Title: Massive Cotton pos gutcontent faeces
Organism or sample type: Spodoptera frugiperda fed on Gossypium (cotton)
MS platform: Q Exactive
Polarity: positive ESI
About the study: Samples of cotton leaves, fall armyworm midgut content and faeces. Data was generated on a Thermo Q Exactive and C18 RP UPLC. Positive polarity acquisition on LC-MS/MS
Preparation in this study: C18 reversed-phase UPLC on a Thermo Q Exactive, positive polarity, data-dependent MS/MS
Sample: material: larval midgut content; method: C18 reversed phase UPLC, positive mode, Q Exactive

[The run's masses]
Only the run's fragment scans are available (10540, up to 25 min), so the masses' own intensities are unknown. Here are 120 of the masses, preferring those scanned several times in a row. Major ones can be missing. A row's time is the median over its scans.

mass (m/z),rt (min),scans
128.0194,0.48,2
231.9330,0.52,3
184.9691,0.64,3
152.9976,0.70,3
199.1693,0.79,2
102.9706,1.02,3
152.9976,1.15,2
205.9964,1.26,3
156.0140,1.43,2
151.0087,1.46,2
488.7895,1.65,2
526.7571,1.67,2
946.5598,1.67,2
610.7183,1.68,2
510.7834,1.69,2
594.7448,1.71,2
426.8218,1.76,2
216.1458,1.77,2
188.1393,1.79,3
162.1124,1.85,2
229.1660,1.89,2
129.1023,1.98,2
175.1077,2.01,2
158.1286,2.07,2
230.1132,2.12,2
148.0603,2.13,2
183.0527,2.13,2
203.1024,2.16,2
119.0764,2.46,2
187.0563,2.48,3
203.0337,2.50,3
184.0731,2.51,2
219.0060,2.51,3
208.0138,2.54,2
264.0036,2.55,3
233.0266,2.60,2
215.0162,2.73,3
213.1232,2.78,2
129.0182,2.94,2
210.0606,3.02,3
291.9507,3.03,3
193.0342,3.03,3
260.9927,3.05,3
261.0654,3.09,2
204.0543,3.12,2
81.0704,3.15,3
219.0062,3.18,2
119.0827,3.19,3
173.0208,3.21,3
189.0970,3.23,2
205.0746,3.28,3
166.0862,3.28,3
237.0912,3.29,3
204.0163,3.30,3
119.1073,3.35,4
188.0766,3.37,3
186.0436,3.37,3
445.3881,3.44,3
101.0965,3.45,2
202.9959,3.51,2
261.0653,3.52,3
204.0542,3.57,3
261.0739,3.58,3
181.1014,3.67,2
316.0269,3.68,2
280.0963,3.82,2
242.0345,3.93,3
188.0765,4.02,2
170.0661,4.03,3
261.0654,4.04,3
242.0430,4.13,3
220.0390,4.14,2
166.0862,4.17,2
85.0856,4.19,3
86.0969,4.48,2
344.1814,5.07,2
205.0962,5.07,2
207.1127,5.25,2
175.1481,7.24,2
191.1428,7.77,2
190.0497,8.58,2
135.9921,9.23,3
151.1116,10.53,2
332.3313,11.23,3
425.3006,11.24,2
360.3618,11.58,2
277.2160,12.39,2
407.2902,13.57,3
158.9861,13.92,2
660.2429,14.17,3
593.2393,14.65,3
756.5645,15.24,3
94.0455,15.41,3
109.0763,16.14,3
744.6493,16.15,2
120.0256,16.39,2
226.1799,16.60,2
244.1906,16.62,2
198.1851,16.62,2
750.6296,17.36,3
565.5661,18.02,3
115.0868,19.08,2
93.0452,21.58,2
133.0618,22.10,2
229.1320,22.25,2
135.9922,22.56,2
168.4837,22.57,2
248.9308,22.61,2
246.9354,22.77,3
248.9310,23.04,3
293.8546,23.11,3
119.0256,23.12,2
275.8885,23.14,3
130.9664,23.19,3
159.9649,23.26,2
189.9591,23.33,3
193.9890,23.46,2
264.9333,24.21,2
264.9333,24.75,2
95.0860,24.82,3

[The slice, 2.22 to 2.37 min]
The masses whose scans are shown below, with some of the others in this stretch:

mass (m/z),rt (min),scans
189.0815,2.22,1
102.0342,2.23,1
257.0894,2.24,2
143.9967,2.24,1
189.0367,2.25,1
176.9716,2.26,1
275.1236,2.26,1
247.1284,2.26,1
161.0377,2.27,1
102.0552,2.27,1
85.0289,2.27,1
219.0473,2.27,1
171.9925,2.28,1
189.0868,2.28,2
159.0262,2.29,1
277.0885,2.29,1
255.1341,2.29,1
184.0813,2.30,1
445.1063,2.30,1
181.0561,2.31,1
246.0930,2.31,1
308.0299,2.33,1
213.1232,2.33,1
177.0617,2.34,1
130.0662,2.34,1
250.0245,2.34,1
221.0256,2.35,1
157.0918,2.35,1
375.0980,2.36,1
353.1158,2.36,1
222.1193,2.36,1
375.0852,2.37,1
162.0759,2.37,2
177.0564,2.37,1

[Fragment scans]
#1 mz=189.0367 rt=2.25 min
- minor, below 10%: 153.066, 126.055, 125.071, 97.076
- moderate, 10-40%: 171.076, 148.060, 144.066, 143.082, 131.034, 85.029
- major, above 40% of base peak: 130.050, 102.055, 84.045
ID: Formula: undetermined. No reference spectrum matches.

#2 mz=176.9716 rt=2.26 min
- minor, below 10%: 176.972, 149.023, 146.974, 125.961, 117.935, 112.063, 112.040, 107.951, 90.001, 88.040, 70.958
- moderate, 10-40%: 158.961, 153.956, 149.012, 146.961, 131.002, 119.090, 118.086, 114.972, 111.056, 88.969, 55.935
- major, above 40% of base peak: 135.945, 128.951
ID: Reads as inorganic or metal-containing ion. Estimated probability 0.80.

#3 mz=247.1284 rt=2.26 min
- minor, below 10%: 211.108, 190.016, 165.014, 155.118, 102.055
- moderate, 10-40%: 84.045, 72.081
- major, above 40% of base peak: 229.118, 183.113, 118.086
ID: [M+H]+ of C10H18N2O5; a weak lead is H-glu-val-oh, CC(C)C(NC(=O)C(N)CCC(=O)O)C(=O)O or something close to it. Estimated probability 0.52. Class: Carboxylic acids and derivatives.
Annotated peaks: 72.081 C4H10N+; 84.045 C4H6NO+; 102.055 C4H8NO2+; 118.086 C5H12NO2+; 155.118 C8H15N2O+ loss of C2H4O4; 183.113 C9H15N2O2+ loss of CH2O2 + H2O; 211.108 C10H15N2O3+ loss of 2 H2O; 229.118 C10H17N2O4+ loss of H2O
Candidates for C10H18N2O5 [M+H]+, with the chance of each: H-glu-val-oh, CC(C)C(NC(=O)C(N)CCC(=O)O)C(=O)O: 0.38; gamma-glutamylvaline, CC(C)C(NC(=O)CCC(N)C(=O)O)C(=O)O: 0.04; other: 0.58

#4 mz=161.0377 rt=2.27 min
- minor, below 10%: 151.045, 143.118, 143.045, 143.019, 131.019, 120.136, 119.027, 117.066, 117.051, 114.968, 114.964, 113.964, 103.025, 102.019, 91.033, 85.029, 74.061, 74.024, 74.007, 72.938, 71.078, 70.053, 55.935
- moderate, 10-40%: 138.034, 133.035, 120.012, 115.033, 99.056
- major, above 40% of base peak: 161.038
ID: Mass differences fit C2H2O to 119.027, CH2O2 to 115.033. Low-mass fragments fit 99.056 C4H7N2O+, 74.061 C3H8NO+, 74.024 C2H4NO2+. Formula: undetermined. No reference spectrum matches.

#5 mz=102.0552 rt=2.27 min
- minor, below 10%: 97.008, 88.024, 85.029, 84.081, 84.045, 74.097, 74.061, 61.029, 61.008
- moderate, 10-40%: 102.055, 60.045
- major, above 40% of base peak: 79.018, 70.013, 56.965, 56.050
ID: Best ion formula, uncertain: C4H8NO2+. Some main peaks are unassigned, so the spectrum may be mixed.

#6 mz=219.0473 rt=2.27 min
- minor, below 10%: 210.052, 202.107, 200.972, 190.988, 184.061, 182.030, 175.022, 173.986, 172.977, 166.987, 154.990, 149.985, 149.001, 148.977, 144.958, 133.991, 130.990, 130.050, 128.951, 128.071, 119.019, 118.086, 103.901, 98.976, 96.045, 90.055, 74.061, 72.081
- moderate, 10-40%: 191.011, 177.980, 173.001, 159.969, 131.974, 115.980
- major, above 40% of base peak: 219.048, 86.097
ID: Formula: undetermined. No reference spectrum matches.

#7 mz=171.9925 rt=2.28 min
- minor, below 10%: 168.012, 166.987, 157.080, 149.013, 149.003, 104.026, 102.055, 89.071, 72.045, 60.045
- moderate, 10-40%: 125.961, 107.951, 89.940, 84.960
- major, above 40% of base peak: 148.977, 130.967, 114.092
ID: Reads as inorganic or metal-containing ion. Estimated probability 0.80.

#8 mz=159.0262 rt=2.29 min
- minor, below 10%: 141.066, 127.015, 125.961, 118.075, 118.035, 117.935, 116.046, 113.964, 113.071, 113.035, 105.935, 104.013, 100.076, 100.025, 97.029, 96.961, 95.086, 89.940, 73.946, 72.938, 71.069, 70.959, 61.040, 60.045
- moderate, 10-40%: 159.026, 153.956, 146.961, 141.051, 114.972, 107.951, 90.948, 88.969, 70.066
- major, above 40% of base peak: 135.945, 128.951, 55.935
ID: Reads as inorganic or metal-containing ion. Estimated probability 0.80.

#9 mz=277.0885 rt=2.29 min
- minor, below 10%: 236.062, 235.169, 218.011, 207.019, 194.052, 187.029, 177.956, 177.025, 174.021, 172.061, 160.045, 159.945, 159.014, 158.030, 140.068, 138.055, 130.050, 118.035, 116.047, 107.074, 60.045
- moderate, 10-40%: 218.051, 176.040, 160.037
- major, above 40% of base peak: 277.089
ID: Formula: undetermined. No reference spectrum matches.

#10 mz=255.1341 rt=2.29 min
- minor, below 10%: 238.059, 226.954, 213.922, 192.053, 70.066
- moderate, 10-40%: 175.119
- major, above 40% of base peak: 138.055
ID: Best ion formula, uncertain: C12H19N2O4+. Estimated probability 0.58.
Annotated peaks: 70.066 C4H8N+; 138.055 C7H8NO2+

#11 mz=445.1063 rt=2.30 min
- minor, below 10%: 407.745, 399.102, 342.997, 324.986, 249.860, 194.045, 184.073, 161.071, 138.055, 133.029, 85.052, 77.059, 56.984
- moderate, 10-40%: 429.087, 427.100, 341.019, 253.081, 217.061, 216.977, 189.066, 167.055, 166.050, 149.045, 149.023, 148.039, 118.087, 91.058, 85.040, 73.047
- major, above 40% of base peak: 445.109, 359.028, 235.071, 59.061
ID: Low-mass fragments fit 149.045 C5H9O5+, 148.039 C8H6NO2+, 138.055 C7H8NO2+, 118.087 C5H12NO2+, 85.040 C3H5N2O+, 59.061 C2H7N2+. Formula: undetermined. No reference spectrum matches.

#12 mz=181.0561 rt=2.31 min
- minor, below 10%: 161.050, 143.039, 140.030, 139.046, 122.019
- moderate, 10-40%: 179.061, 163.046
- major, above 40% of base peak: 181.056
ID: Mass differences fit H2O to 163.046, HF to 161.050, C2H2O to 139.046. Formula: undetermined. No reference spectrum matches.

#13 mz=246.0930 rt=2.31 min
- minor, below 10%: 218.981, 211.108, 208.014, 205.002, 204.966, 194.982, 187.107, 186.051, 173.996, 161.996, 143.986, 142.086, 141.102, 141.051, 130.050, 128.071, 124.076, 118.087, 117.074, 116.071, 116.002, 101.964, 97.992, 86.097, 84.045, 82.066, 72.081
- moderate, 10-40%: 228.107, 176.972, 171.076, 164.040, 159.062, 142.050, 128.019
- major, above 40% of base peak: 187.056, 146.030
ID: Low-mass fragments fit 130.050 C5H8NO3+, 116.071 C5H10NO2+, 86.097 C5H12N+, 84.045 C4H6NO+, 72.081 C4H10N+. Formula: undetermined. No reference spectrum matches.

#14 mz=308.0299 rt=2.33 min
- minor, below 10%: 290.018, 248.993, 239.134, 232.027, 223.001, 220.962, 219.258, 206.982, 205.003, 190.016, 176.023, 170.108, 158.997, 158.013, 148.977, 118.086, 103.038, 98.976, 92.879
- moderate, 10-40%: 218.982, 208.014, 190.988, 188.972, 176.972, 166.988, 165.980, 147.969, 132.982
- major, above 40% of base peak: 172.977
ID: Reads as inorganic or metal-containing ion. Estimated probability 0.65.

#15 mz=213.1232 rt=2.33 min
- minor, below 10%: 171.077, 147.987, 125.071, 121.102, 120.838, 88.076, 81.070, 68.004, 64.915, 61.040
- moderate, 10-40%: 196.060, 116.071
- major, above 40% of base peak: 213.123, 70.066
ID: Ion C10H17N2O3+, likely [M+H]+ of C10H16N2O3; structure open. Estimated probability 0.92. Class: Carboxylic acids and derivatives.
Annotated peaks: 70.066 C4H8N+; 81.070 C6H9+; 88.076 C4H10NO+; 116.071 C5H10NO2+ loss of C5H7NO; 121.102 C9H13+ loss of CH4N2O3; 125.071 C6H9N2O+ loss of C4H8O2; 171.077 C7H11N2O3+ loss of C3H6; 213.123 C10H17N2O3+ (precursor)
Candidates for C10H16N2O3 [M+H]+, with the chance of each: Pro-Pro, O=C(O)C1CCCN1C(=O)C1CCCN1: 0.35; other: 0.65

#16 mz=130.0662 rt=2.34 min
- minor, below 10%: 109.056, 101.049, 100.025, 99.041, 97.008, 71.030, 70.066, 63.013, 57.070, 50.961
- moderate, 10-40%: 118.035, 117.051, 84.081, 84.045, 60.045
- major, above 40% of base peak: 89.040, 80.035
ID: Formula: undetermined. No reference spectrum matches.

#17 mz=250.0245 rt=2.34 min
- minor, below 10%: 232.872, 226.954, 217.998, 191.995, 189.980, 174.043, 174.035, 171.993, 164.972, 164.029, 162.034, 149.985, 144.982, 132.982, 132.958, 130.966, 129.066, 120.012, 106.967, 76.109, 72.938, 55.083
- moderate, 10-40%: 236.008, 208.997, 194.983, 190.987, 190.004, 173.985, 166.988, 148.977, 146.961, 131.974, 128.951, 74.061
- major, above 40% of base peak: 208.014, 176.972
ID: Reads as inorganic or metal-containing ion. Estimated probability 0.80.

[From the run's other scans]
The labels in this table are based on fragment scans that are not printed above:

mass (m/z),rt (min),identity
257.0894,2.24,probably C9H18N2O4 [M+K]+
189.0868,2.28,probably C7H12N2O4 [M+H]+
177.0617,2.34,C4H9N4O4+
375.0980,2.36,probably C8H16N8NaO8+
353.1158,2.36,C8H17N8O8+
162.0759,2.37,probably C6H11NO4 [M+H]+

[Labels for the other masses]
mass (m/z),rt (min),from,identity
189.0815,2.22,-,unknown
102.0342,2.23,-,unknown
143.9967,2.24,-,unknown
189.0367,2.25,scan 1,unknown
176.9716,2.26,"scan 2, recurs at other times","probably an inorganic or metal-containing ion (perhaps background, or a peak's tail)"
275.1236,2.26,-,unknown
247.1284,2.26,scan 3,"tentatively H-glu-val-oh or an isomer, C10H18N2O5 [M+H]+"
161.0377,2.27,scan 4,unknown
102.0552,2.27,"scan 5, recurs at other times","tentatively C4H8NO2+ (the spectrum may be mixed) (perhaps background, or a peak's tail)"
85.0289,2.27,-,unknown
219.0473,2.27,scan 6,unknown
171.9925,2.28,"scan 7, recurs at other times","probably an inorganic or metal-containing ion (perhaps background, or a peak's tail)"
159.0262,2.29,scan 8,probably an inorganic or metal-containing ion
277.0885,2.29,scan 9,unknown
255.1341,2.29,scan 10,tentatively C12H19N2O4+
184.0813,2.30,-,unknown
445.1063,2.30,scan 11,unknown
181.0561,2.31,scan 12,unknown
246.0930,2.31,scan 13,unknown
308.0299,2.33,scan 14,probably an inorganic or metal-containing ion
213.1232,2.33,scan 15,probably C10H16N2O3 [M+H]+
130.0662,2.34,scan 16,unknown
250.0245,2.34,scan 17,probably an inorganic or metal-containing ion
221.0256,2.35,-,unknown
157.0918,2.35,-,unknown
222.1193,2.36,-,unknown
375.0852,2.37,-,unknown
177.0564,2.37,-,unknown